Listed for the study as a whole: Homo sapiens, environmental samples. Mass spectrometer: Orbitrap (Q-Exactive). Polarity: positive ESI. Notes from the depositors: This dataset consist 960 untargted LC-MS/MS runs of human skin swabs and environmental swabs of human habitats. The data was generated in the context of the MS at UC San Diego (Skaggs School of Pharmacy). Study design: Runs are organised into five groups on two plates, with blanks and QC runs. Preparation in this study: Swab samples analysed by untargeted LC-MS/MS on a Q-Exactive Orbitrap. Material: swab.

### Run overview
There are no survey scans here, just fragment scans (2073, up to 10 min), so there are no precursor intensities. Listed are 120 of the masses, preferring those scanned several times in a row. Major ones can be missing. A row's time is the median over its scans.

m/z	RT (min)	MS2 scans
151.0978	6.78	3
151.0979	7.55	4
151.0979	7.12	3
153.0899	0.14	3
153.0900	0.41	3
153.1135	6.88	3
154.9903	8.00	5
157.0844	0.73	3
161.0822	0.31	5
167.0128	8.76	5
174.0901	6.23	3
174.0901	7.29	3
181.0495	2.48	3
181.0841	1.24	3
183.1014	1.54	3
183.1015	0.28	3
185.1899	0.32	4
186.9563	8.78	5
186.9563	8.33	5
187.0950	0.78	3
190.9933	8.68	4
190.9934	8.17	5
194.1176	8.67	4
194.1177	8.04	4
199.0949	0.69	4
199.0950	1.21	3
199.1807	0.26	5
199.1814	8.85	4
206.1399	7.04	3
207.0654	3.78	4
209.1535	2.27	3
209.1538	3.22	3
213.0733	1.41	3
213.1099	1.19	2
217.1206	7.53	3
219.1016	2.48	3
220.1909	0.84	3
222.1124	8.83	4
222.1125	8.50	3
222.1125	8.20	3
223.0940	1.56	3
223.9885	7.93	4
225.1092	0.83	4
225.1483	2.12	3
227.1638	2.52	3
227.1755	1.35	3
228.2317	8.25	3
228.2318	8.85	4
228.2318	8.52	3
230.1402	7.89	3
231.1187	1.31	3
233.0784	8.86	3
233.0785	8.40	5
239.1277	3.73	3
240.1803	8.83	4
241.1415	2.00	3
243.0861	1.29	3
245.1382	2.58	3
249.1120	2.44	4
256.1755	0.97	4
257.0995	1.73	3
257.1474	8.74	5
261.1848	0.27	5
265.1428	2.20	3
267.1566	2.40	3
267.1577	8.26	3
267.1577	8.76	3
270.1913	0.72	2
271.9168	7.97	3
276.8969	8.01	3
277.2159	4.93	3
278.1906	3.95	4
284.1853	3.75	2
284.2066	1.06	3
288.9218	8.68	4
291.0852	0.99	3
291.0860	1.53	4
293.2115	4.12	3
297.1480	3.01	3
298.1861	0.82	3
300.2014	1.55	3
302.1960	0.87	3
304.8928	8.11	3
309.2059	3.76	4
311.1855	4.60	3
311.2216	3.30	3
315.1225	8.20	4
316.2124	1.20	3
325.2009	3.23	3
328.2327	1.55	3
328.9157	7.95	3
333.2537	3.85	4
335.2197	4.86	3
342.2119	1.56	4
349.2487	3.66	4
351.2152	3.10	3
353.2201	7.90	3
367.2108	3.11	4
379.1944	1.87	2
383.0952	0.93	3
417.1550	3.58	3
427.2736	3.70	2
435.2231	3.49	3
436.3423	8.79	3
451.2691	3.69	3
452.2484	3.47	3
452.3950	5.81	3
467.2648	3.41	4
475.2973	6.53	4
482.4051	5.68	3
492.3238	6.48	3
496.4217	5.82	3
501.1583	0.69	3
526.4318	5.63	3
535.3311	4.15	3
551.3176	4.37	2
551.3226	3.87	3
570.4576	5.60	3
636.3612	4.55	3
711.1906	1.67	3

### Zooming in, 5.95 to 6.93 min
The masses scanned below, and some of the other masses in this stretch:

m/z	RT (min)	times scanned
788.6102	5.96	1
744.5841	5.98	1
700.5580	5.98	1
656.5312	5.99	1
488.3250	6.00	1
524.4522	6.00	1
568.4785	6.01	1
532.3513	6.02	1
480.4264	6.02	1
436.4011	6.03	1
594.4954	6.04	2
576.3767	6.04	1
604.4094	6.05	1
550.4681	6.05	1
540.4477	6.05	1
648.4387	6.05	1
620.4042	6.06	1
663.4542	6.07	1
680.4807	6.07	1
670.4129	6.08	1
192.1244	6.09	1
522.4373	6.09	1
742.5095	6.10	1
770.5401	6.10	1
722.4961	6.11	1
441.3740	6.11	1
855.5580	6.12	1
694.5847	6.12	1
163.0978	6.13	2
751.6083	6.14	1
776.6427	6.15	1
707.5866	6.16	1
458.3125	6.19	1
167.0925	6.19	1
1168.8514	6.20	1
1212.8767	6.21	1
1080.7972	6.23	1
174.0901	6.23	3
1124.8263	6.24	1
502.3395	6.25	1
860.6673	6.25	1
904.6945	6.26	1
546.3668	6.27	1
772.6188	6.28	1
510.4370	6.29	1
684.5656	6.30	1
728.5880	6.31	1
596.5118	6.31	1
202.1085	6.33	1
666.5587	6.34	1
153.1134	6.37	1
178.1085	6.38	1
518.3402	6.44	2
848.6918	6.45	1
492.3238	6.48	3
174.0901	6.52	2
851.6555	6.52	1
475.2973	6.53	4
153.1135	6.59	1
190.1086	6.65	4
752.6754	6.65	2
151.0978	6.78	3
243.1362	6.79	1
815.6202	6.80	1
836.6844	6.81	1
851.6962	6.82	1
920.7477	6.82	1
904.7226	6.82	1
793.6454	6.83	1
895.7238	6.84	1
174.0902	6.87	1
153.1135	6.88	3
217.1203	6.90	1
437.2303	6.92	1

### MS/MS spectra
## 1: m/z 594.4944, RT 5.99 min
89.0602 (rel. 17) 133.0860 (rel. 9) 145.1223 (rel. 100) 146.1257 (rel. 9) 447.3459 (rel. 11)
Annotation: Ion formula C32H68NO8+; adduct and structure open. This ion alone may not settle the call. Confidence 0.92.
Peak formulas, by exact mass:
145.1223 C8H17O2+

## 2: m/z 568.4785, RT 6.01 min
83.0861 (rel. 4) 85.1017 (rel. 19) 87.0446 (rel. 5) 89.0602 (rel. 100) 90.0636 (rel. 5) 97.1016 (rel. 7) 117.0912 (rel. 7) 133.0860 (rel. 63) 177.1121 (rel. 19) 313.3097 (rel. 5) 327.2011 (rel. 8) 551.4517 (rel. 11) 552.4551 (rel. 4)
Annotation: Ion formula C30H66NO8+; adduct and structure open. Confidence 1.00. Class: Organooxygen compounds.
Peak formulas, by exact mass:
83.0861 C6H11+
85.1017 C6H13+
87.0446 C4H7O2+
97.1016 C7H13+
117.0912 C6H13O2+
327.2011 C14H31O8+
551.4517 C30H63O8+ (loss of NH3)

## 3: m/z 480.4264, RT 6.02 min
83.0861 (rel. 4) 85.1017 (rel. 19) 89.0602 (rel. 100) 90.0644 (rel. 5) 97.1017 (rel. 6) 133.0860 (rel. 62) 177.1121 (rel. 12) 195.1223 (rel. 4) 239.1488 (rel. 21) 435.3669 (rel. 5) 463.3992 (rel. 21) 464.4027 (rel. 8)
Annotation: Likely formula C26H54O6 ([M+NH4]+, ion C26H58NO6+). Confidence 0.96. Class: Organooxygen compounds.
Chance of each structure for C26H54O6 [M+NH4]+:
2-[2-[2-[2-(2-hexadecoxyethoxy)ethoxy]ethoxy]ethoxy]ethanol, CCCCCCCCCCCCCCCCOCCOCCOCCOCCOCCO, p=0.48
something else, p=0.52
Peak formulas, by exact mass:
83.0861 C6H11+
85.1017 C6H13+
97.1017 C7H13+
195.1223 C8H19O5+
239.1488 C10H23O6+
435.3669 C24H51O6+ (loss of C2H7N)
463.3992 C26H55O6+ (loss of NH3)

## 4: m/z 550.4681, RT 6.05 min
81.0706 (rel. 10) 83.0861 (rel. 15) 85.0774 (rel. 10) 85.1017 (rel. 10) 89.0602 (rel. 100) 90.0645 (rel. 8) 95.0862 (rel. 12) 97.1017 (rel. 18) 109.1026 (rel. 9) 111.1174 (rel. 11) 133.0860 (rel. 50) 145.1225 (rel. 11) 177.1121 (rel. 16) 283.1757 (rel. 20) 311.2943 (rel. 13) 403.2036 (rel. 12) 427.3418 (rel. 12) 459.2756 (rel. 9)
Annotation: [M+NH4]+ of C30H60O7; a weak lead is CCCCCCCCC=CCCCCCCCCOCCOCCOCCOCCOCCOCCO or something close to it. Confidence 0.54. Class: Organooxygen compounds.
Peak formulas, by exact mass:
81.0706 C6H9+
83.0861 C6H11+
85.1017 C6H13+
95.0862 C7H11+
97.1017 C7H13+
111.1174 C8H15+
145.1225 C8H17O2+
283.1757 C12H27O7+

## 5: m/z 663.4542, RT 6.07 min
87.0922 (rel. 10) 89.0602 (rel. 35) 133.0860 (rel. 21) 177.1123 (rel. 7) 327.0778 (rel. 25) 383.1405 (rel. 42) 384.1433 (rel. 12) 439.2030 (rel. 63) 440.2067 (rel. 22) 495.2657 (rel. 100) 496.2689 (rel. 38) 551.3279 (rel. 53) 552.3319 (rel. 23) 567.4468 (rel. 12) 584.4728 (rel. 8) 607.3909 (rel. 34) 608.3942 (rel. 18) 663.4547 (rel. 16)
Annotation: Tentative: Tris(2,4-di-tert-butylphenyl)phosphate (C42H63O4P, [M+H]+), CC(C)(C)c1ccc(OP(=O)(Oc2ccc(C(C)(C)C)cc2C(C)(C)C)Oc2ccc(C(C)(C)C)cc2C(C)(C)C)c(C(C)(C)C)c1, or a close isomer. Belongs to Organic acids and derivatives / Organic phosphoric acids and derivatives.
Peak formulas, by exact mass:
327.0778 C18H16O4P+
383.1405 C22H24O4P+
439.2030 C26H32O4P+
495.2657 C30H40O4P+
551.3279 C34H48O4P+
607.3909 C38H56O4P+ (loss of C4H8)
663.4547 precursor

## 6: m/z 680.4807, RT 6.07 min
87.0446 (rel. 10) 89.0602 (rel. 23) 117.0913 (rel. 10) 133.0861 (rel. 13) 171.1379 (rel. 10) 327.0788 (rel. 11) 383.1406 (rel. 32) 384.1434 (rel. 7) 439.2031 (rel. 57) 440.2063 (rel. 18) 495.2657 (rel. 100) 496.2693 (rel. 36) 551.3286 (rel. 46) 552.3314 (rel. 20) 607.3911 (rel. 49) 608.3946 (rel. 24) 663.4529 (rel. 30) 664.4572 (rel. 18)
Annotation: Elutes with scan 5, and the two masses fit one molecule, C42H63O4P, as [M+H]+ there and [M+NH4]+ here. [M+NH4]+ of C42H63O4P, probably Tris(2,4-di-tert-butylphenyl)phosphate, CC(C)(C)c1ccc(OP(=O)(Oc2ccc(C(C)(C)C)cc2C(C)(C)C)Oc2ccc(C(C)(C)C)cc2C(C)(C)C)c(C(C)(C)C)c1. Confidence 0.83. Class: Organic phosphoric acids and derivatives.
Chance of each structure for C42H63O4P [M+NH4]+:
Tris(2,4-di-tert-butylphenyl)phosphate, CC(C)(C)c1ccc(OP(=O)(Oc2ccc(C(C)(C)C)cc2C(C)(C)C)Oc2ccc(C(C)(C)C)cc2C(C)(C)C)c(C(C)(C)C)c1, p=0.83
something else, p=0.17
Peak formulas, by exact mass:
327.0788 C18H16O4P+
383.1406 C22H24O4P+
439.2031 C26H32O4P+
495.2657 C30H40O4P+
551.3286 C34H48O4P+
607.3911 C38H56O4P+ (loss of C4H11N)
663.4529 C42H64O4P+ (loss of NH3)

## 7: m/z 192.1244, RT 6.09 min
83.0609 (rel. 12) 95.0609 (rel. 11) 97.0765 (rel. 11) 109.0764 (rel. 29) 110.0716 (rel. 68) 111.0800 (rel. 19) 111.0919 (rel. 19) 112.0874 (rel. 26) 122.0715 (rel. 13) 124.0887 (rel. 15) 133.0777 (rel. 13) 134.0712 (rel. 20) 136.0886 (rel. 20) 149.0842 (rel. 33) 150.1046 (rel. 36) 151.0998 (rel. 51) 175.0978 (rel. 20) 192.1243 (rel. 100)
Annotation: Ion formula C9H14N5+; adduct and structure open. Confidence 0.96.
Peak formulas, by exact mass:
83.0609 C4H7N2+
95.0609 C5H7N2+ (loss of C4H7N3)
97.0765 C5H9N2+ (loss of C4H5N3)
109.0764 C6H9N2+ (loss of C3H5N3)
110.0716 C5H8N3+ (loss of C4H6N2)
111.0919 C6H11N2+ (loss of C3H3N3)
112.0874 C5H10N3+ (loss of C4H4N2)
122.0715 C6H8N3+ (loss of C3H6N2)
134.0712 C7H8N3+ (loss of C2H6N2)
175.0978 C9H11N4+ (loss of NH3)
192.1243 precursor

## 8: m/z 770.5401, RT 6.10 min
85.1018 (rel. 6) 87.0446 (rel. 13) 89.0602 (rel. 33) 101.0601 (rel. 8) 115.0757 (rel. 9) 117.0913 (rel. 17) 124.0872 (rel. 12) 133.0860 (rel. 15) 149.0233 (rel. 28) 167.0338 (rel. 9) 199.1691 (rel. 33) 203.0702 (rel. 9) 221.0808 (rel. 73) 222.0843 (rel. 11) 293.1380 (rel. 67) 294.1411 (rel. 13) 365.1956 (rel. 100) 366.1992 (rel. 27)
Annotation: Low-mass fragments fit 117.0913 C6H13O2+, 115.0757 C6H11O2+, 101.0601 C5H9O2+, 89.0602 C4H9O2+, 87.0446 C4H7O2+, 85.1018 C6H13+. No confident formula. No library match.

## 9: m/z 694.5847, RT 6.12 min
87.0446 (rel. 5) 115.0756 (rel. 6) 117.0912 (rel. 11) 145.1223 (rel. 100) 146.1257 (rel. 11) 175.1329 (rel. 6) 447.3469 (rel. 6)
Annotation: Low-mass fragments fit 117.0912 C6H13O2+, 115.0756 C6H11O2+, 87.0446 C4H7O2+. Tentative formulas, best first: C37H81N3O6P+ 0.12. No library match.

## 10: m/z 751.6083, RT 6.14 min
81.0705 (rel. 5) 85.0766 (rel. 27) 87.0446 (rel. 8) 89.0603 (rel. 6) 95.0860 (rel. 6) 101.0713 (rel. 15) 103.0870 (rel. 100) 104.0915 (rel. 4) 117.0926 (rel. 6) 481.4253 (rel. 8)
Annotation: Low-mass fragments fit 103.0870 C4H11N2O+, 101.0713 C4H9N2O+, 95.0860 C7H11+, 89.0603 C4H9O2+, 87.0446 C4H7O2+, 85.0766 C4H9N2+. No confident formula. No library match.

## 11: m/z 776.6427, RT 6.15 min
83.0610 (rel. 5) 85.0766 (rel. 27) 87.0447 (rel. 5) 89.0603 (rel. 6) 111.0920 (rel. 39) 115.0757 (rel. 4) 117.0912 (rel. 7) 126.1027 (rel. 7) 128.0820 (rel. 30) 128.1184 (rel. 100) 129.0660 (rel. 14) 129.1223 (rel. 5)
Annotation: Low-mass fragments fit 129.0660 C5H9N2O2+, 128.1184 C6H14N3+, 126.1027 C6H12N3+, 117.0912 C6H13O2+, 111.0920 C6H11N2+, 89.0603 C4H9O2+, 85.0766 C4H9N2+. No confident formula. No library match.

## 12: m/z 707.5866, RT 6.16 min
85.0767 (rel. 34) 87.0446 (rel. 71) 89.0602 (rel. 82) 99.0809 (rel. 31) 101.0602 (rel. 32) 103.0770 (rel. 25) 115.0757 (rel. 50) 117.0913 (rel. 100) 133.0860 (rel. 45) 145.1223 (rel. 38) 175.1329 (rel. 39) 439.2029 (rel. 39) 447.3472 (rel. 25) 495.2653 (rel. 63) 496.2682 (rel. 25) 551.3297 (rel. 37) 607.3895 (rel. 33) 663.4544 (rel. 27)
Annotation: Low-mass fragments fit 117.0913 C6H13O2+, 115.0757 C6H11O2+, 101.0602 C5H9O2+, 99.0809 C6H11O+, 89.0602 C4H9O2+, 87.0446 C4H7O2+, 85.0767 C4H9N2+. No confident formula. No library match.

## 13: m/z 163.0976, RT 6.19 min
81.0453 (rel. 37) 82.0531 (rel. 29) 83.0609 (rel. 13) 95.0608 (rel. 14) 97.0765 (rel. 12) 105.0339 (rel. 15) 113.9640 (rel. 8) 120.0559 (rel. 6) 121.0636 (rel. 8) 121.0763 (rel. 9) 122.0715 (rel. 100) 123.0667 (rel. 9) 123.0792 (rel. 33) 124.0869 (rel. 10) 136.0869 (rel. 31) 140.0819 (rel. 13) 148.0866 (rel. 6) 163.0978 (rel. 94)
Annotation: Ion formula C8H11N4+; adduct and structure open. Confidence 1.00.
Peak formulas, by exact mass:
81.0453 C4H5N2+ (loss of C4H6N2)
83.0609 C4H7N2+ (loss of C4H4N2)
95.0608 C5H7N2+ (loss of C3H4N2)
97.0765 C5H9N2+ (loss of C3H2N2)
120.0559 C6H6N3+ (loss of C2H5N)
121.0763 C7H9N2+ (loss of CH2N2)
122.0715 C6H8N3+ (loss of C2H3N)
123.0667 C5H7N4+ (loss of C3H4)
123.0792 C6H9N3+•
124.0869 C6H10N3+ (loss of C2HN)
136.0869 C7H10N3+ (loss of HCN)
163.0978 precursor

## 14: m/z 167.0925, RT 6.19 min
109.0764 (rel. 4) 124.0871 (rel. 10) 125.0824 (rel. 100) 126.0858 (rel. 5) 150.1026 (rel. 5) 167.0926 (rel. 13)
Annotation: Ion formula C7H11N4O+; adduct and structure open. Confidence 0.98. Class: Organonitrogen compounds.
Peak formulas, by exact mass:
109.0764 C6H9N2+ (loss of CH2N2O)
124.0871 C6H10N3+ (loss of HNCO)
125.0824 C5H9N4+ (loss of C2H2O)
167.0926 precursor

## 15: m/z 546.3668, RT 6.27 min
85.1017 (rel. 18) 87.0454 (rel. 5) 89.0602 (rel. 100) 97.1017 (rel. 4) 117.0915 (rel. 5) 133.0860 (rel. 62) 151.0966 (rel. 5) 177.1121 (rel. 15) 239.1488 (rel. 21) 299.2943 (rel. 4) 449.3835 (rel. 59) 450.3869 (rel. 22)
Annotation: Likely formula C25H52O9S ([M+NH4]+, ion C25H56NO9S+). Confidence 0.93. Class: Organic sulfuric acids and derivatives.
Chance of each structure for C25H52O9S [M+NH4]+:
CCCCCCCCCCCCCCCOCCOCCOCCOCCOCCOS(=O)(=O)O, p=0.47
something else, p=0.53
Peak formulas, by exact mass:
85.1017 C6H13+
89.0602 C4H9O2+
97.1017 C7H13+
117.0915 C6H13O2+
151.0966 C6H15O4+
177.1121 C8H17O4+
239.1488 C10H23O6+
299.2943 C19H39O2+
449.3835 C25H53O6+ (loss of H3NO3S)

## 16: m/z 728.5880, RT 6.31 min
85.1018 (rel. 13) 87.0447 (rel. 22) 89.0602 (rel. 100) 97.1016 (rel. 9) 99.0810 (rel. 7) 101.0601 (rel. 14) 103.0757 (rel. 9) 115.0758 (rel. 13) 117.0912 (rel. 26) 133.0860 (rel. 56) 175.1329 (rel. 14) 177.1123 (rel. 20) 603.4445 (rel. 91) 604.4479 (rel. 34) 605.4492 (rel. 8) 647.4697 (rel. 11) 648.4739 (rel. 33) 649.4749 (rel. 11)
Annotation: Likely formula C38H78O11 ([M+NH4]+, ion C38H82NO11+). Confidence 0.94. Class: Organooxygen compounds.
Chance of each structure for C38H78O11 [M+NH4]+:
CCCCCCCCCCCCCCCCCCOCCOCCOCCOCCOCCOCCOCCOCCOCCOCCO, p=0.43
CCCCCCCCCCCCCCCCOCC(C)OCC(C)OCCOCCOCCOCCOCCOCCOCCOCCO (in silico), p=0.03
something else, p=0.54
Peak formulas, by exact mass:
85.1018 C6H13+
87.0447 C4H7O2+
97.1016 C7H13+
99.0810 C6H11O+
101.0601 C5H9O2+
103.0757 C5H11O2+
115.0758 C6H11O2+
117.0912 C6H13O2+
175.1329 C9H19O3+

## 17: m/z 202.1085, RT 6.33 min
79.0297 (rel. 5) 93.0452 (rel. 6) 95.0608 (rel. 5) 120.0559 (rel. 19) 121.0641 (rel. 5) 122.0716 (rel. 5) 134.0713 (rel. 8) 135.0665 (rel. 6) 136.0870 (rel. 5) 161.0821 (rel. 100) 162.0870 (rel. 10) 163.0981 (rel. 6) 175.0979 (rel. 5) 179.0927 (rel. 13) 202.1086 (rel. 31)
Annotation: Ion formula C10H12N5+; adduct and structure open. Confidence 0.99.
Peak formulas, by exact mass:
79.0297 C4H3N2+
93.0452 C5H5N2+
95.0608 C5H7N2+
120.0559 C6H6N3+ (loss of C4H6N2)
122.0716 C6H8N3+ (loss of C4H4N2)
134.0713 C7H8N3+ (loss of C3H4N2)
135.0665 C6H7N4+ (loss of C4H5N)
136.0870 C7H10N3+ (loss of C3H2N2)
161.0821 C8H9N4+ (loss of C2H3N)
163.0981 C8H11N4+ (loss of C2HN)
175.0979 C9H11N4+ (loss of HCN)
202.1086 precursor

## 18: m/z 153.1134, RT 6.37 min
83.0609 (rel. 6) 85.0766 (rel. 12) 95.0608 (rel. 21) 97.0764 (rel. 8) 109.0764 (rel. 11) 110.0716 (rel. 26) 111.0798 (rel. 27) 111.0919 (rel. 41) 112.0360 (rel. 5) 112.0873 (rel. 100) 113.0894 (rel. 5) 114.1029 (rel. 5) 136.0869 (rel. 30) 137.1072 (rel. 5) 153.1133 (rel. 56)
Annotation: Ion formula C7H13N4+; adduct and structure open. Confidence 1.00.
Peak formulas, by exact mass:
83.0609 C4H7N2+ (loss of C3H6N2)
85.0766 C4H9N2+ (loss of C3H4N2)
95.0608 C5H7N2+ (loss of C2H6N2)
97.0764 C5H9N2+ (loss of C2H4N2)
109.0764 C6H9N2+ (loss of CH4N2)
110.0716 C5H8N3+ (loss of C2H5N)
111.0919 C6H11N2+ (loss of CH2N2)
112.0873 C5H10N3+ (loss of C2H3N)
114.1029 C5H12N3+ (loss of C2HN)
136.0869 C7H10N3+ (loss of NH3)
153.1133 precursor

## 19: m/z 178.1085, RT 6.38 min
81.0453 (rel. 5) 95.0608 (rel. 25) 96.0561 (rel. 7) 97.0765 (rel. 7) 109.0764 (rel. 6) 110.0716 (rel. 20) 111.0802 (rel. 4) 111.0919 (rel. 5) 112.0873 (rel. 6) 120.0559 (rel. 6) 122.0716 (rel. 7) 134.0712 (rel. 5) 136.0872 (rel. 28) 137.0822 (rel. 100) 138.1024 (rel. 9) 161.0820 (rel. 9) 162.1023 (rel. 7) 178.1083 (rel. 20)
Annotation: Ion formula C8H12N5+; adduct and structure open. Confidence 1.00.
Peak formulas, by exact mass:
81.0453 C4H5N2+ (loss of C4H7N3)
95.0608 C5H7N2+ (loss of C3H5N3)
96.0561 C4H6N3+ (loss of C4H6N2)
97.0765 C5H9N2+ (loss of C3H3N3)
109.0764 C6H9N2+ (loss of C2H3N3)
110.0716 C5H8N3+ (loss of C3H4N2)
111.0919 C6H11N2+ (loss of C2HN3)
112.0873 C5H10N3+ (loss of C3H2N2)
120.0559 C6H6N3+ (loss of C2H6N2)
122.0716 C6H8N3+ (loss of C2H4N2)
134.0712 C7H8N3+ (loss of CH4N2)
136.0872 C7H10N3+ (loss of CH2N2)
137.0822 C6H9N4+ (loss of C2H3N)
138.1024 C7H12N3+ (loss of CN2)
161.0820 C8H9N4+ (loss of NH3)
178.1083 precursor

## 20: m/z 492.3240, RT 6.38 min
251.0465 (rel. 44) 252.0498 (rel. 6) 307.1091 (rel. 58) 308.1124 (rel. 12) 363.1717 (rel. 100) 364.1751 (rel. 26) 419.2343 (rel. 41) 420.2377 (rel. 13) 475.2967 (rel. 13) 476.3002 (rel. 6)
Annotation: Tentatively bis(2,4-ditert-butylphenyl) hydrogen phosphate, CC(C)(C)c1ccc(OP(=O)(O)Oc2ccc(C(C)(C)C)cc2C(C)(C)C)c(C(C)(C)C)c1 (C28H43O4P, [M+NH4]+). Confidence 0.64. Class: Organic phosphoric acids and derivatives.
Chance of each structure for C28H43O4P [M+NH4]+:
bis(2,4-ditert-butylphenyl) hydrogen phosphate, CC(C)(C)c1ccc(OP(=O)(O)Oc2ccc(C(C)(C)C)cc2C(C)(C)C)c(C(C)(C)C)c1, p=0.64
bis(2,6-ditert-butylphenyl) hydrogen phosphate, CC(C)(C)c1cccc(C(C)(C)C)c1OP(=O)(O)Oc1c(C(C)(C)C)cccc1C(C)(C)C, p=0.04
bis(3,5-ditert-butylphenyl) hydrogen phosphate, CC(C)(C)c1cc(OP(=O)(O)Oc2cc(C(C)(C)C)cc(C(C)(C)C)c2)cc(C(C)(C)C)c1, p=0.03
something else, p=0.29
Peak formulas, by exact mass:
251.0465 C12H12O4P+
307.1091 C16H20O4P+
363.1717 C20H28O4P+
419.2343 C24H36O4P+ (loss of C4H11N)
475.2967 C28H44O4P+ (loss of NH3)

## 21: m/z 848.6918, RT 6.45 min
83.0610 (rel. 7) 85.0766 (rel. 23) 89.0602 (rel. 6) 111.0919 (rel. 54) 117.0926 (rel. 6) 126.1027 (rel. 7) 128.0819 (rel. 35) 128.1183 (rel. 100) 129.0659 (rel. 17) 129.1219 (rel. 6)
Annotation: Tentative composition C49H95NNaO8+. This ion alone may not settle the call.

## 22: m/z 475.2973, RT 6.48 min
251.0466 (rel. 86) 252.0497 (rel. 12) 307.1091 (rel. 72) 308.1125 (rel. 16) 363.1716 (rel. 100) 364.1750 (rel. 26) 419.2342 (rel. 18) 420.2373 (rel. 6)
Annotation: Comes out with scan 20, and the two masses fit one molecule, C28H43O4P, as [M+NH4]+ there and [M+H]+ here. That would make the ion C28H44O4P+.
Peak formulas, by exact mass:
251.0466 C12H12O4P+
307.1091 C16H20O4P+
363.1716 C20H28O4P+
419.2342 C24H36O4P+ (loss of C4H8)

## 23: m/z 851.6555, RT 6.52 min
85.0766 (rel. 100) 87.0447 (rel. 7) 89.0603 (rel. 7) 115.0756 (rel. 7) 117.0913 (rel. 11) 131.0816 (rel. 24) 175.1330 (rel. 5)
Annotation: Low-mass fragments fit 131.0816 C5H11N2O2+, 117.0913 C6H13O2+, 115.0756 C6H11O2+, 89.0603 C4H9O2+, 87.0447 C4H7O2+, 85.0766 C4H9N2+. No confident formula. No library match.

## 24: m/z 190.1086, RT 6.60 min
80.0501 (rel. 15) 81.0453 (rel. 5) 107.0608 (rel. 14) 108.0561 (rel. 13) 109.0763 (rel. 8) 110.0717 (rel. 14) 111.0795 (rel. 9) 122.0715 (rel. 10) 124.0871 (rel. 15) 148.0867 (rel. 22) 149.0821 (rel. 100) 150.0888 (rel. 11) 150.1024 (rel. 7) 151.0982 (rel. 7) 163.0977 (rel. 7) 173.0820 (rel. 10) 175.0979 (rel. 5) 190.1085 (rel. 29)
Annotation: Ion formula C9H12N5+; adduct and structure open. Confidence 0.97.
Peak formulas, by exact mass:
80.0501 C5H6N+
81.0453 C4H5N2+
107.0608 C6H7N2+ (loss of C3H5N3)
108.0561 C5H6N3+ (loss of C4H6N2)
109.0763 C6H9N2+ (loss of C3H3N3)
110.0717 C5H8N3+ (loss of C4H4N2)
122.0715 C6H8N3+ (loss of C3H4N2)
124.0871 C6H10N3+ (loss of C3H2N2)
148.0867 C8H10N3+ (loss of CH2N2)
149.0821 C7H9N4+ (loss of C2H3N)
150.1024 C8H12N3+ (loss of CN2)
151.0982 C7H11N4+ (loss of C2HN)
163.0977 C8H11N4+ (loss of HCN)
173.0820 C9H9N4+ (loss of NH3)
190.1085 precursor

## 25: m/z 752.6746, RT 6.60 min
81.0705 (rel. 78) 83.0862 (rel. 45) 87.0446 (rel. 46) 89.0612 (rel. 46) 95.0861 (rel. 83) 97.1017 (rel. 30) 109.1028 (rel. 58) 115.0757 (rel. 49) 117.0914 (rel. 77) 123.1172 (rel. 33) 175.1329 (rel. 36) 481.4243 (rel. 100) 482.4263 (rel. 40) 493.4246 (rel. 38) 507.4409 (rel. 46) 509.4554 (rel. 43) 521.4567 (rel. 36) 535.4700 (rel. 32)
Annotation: Ion formula C46H90NO6+; adduct and structure open. Confidence 0.99. Class: Glycerolipids.
Peak formulas, by exact mass:
81.0705 C6H9+
83.0862 C6H11+
87.0446 C4H7O2+
95.0861 C7H11+
97.1017 C7H13+
115.0757 C6H11O2+
117.0914 C6H13O2+
123.1172 C9H15+
175.1329 C9H19O3+
481.4243 C30H57O4+
493.4246 C31H57O4+
507.4409 C32H59O4+
509.4554 C32H61O4+
521.4567 C33H61O4+
535.4700 C34H63O4+

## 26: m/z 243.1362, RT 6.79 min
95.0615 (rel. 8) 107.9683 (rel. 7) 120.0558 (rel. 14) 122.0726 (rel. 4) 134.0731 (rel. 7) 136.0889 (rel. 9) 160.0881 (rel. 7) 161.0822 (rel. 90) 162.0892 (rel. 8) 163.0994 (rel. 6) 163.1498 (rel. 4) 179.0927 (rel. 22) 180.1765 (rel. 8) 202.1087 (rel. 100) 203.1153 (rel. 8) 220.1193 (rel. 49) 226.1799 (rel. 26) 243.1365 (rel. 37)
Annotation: Ion formula C12H15N6+; adduct and structure open. This ion alone may not settle the call. Confidence 0.94.
Peak formulas, by exact mass:
120.0558 C6H6N3+
160.0881 C9H10N3+ (loss of C3H5N3)
161.0822 C8H9N4+ (loss of C4H6N2)
202.1087 C10H12N5+ (loss of C2H3N)
243.1365 precursor

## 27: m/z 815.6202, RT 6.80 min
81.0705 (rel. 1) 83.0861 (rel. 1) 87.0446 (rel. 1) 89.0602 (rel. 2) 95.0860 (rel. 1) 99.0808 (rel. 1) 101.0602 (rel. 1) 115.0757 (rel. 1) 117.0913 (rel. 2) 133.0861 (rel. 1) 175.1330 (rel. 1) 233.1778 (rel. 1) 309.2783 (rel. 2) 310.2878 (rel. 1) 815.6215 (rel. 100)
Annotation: Low-mass fragments fit 117.0913 C6H13O2+, 115.0757 C6H11O2+, 101.0602 C5H9O2+, 99.0808 C6H11O+, 95.0860 C7H11+, 89.0602 C4H9O2+, 87.0446 C4H7O2+, 83.0861 C6H11+, 81.0705 C6H9+. No confident formula. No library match.

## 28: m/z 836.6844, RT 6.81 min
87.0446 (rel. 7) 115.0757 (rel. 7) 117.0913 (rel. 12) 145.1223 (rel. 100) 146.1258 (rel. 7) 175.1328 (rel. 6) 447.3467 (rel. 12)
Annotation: Low-mass fragments fit 117.0913 C6H13O2+, 115.0757 C6H11O2+, 87.0446 C4H7O2+. No confident formula. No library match.

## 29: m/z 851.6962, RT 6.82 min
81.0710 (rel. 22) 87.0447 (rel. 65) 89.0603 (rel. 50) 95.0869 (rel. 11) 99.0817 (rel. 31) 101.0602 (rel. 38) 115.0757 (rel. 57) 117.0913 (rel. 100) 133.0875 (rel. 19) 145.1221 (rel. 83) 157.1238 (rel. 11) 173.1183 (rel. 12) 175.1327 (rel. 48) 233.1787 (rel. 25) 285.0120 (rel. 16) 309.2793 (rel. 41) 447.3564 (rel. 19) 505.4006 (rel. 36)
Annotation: Low-mass fragments fit 173.1183 C9H17O3+, 117.0913 C6H13O2+, 115.0757 C6H11O2+, 101.0602 C5H9O2+, 89.0603 C4H9O2+, 87.0447 C4H7O2+. No confident formula. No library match.

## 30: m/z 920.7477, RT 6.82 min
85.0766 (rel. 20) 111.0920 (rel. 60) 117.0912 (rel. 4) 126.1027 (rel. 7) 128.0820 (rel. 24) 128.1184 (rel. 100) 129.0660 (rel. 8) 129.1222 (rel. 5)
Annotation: Low-mass fragments fit 129.0660 C5H9N2O2+, 128.1184 C6H14N3+, 128.0820 C5H10N3O+, 126.1027 C6H12N3+, 111.0920 C6H11N2+, 85.0766 C4H9N2+. No confident formula. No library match.

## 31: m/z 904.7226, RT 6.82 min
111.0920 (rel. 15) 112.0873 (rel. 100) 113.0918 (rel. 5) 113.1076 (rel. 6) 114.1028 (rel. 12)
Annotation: Low-mass fragments fit 113.1076 C6H13N2+, 111.0920 C6H11N2+. No confident formula. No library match.

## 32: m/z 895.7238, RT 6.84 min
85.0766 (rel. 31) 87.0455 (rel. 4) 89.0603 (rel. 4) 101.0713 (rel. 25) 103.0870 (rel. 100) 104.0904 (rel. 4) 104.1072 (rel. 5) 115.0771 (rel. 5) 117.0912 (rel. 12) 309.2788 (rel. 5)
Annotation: Low-mass fragments fit 117.0912 C6H13O2+, 103.0870 C4H11N2O+, 101.0713 C4H9N2O+, 85.0766 C4H9N2+. No confident formula. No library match.

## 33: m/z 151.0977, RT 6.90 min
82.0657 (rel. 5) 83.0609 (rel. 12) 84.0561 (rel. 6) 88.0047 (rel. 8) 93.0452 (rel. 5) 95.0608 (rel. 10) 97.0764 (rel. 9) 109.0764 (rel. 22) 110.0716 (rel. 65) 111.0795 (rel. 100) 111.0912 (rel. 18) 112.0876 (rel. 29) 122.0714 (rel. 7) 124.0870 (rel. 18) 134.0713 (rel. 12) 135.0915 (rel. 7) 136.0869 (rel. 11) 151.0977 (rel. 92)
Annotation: Ion formula C7H11N4+; adduct and structure open. Confidence 0.99.
Peak formulas, by exact mass:
82.0657 C5H8N+ (loss of C2H3N3)
83.0609 C4H7N2+ (loss of C3H4N2)
84.0561 C3H6N3+ (loss of C4H5N)
93.0452 C5H5N2+ (loss of C2H6N2)
95.0608 C5H7N2+ (loss of C2H4N2)
97.0764 C5H9N2+ (loss of C2H2N2)
109.0764 C6H9N2+ (loss of CH2N2)
110.0716 C5H8N3+ (loss of C2H3N)
111.0912 C6H11N2+ (loss of CN2)
112.0876 C5H10N3+ (loss of C2HN)
122.0714 C6H8N3+ (loss of CH3N)
124.0870 C6H10N3+ (loss of HCN)
134.0713 C7H8N3+ (loss of NH3)
151.0977 precursor

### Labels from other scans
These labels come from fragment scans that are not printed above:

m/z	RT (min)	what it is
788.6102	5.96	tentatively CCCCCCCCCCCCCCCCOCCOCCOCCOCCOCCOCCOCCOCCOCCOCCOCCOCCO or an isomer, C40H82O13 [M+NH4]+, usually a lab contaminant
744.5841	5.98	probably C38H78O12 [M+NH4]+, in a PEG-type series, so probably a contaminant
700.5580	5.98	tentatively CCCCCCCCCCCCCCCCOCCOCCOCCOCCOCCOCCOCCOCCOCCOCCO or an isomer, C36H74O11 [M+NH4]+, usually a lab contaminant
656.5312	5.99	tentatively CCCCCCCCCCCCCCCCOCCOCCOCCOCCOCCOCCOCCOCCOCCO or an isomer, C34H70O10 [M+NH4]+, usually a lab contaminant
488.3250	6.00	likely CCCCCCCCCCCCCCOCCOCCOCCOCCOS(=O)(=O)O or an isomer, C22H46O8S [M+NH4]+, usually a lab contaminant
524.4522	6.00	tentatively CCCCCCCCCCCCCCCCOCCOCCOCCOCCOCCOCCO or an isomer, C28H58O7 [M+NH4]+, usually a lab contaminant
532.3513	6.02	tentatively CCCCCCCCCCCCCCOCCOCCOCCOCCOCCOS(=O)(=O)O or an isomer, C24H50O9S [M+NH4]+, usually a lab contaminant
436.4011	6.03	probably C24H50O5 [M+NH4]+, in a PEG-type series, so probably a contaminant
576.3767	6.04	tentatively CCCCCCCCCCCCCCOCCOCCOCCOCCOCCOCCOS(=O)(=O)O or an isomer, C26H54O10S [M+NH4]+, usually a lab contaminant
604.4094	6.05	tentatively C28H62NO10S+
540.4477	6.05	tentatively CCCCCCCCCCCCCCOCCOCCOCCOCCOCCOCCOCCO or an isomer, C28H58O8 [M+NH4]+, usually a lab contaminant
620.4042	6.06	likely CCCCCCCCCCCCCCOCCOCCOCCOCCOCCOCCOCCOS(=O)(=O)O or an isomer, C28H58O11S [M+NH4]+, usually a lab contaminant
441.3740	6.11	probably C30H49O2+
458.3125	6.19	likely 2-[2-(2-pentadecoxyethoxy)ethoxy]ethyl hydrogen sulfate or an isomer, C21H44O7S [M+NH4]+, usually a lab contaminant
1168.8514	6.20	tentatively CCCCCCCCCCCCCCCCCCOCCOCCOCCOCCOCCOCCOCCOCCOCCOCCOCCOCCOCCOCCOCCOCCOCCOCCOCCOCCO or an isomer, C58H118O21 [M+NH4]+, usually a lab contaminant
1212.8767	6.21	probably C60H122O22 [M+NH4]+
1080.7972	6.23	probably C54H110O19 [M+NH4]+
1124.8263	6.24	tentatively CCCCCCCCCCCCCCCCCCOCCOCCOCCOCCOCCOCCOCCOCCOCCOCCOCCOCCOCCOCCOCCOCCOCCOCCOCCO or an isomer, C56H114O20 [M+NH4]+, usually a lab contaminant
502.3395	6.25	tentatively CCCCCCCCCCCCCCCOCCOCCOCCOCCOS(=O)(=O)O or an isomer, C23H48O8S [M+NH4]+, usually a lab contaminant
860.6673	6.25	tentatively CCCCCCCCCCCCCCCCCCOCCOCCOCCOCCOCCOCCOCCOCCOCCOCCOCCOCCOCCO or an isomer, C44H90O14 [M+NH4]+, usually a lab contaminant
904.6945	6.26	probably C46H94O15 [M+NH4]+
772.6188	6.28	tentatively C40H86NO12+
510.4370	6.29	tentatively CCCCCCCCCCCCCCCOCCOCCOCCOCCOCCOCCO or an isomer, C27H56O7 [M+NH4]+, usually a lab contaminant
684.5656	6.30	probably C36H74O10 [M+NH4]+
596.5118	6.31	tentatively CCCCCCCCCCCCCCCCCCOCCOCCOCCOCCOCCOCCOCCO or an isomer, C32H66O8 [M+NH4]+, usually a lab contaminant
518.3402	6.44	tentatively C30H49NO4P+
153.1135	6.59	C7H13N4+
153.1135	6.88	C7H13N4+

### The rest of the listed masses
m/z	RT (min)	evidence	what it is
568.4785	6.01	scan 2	C30H66NO8+, in a PEG-type series, so probably a contaminant
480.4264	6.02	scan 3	probably C26H54O6 [M+NH4]+, in a PEG-type series, so probably a contaminant
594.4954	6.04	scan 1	probably C32H68NO8+
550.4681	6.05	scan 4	tentatively CCCCCCCCC=CCCCCCCCCOCCOCCOCCOCCOCCOCCO or an isomer, C30H60O7 [M+NH4]+, usually a lab contaminant
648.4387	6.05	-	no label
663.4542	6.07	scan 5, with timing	probably [M+H]+ of the molecule that gives 680.4807 (likely Tris(2,4-di-tert-butylphenyl)phosphate), usually a lab contaminant
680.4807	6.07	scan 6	likely Tris(2,4-di-tert-butylphenyl)phosphate, C42H63O4P [M+NH4]+, usually a lab contaminant
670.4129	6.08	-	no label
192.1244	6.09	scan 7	C9H14N5+
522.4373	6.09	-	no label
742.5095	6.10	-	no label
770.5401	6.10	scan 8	no label
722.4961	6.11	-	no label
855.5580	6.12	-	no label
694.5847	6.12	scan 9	no label
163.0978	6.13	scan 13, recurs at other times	C8H11N4+ (perhaps background, or a peak's tail)
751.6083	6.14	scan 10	no label
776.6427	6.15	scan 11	no label
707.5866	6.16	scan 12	no label
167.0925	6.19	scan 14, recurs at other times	C7H11N4O+ (perhaps background, or a peak's tail)
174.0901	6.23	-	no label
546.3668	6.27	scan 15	probably C25H52O9S [M+NH4]+
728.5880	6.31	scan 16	probably C38H78O11 [M+NH4]+
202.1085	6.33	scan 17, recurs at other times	C10H12N5+ (perhaps background, or a peak's tail)
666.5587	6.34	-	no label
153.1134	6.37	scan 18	C7H13N4+
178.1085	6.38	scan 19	C8H12N5+
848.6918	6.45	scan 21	tentatively C49H95NNaO8+
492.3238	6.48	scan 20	tentatively bis(2,4-ditert-butylphenyl) hydrogen phosphate, C28H43O4P [M+NH4]+, usually a lab contaminant
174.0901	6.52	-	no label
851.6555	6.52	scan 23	no label
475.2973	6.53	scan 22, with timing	probably [M+H]+ of the molecule that gives 492.3238 (C28H43O4P), usually a lab contaminant
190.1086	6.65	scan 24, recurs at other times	C9H12N5+ (perhaps background, or a peak's tail)
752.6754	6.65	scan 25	C46H90NO6+
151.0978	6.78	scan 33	C7H11N4+
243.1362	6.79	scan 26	probably C12H15N6+
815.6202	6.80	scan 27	no label
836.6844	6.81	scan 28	no label
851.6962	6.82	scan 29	no label
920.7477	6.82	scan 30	no label
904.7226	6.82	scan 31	no label
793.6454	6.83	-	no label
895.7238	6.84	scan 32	no label
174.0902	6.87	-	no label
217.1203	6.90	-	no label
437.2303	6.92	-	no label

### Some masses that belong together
- At 6.07 min, 2 masses probably come from one molecule, likely Tris(2,4-di-tert-butylphenyl)phosphate (C42H63O4P), usually a lab contaminant: 680.4807 [M+NH4]+ and 663.4542 [M+H]+.
- At 6.48 min, 2 masses probably come from one molecule, tentatively bis(2,4-ditert-butylphenyl) hydrogen phosphate (C28H43O4P), usually a lab contaminant: 492.3238 [M+NH4]+ and 475.2973 [M+H]+.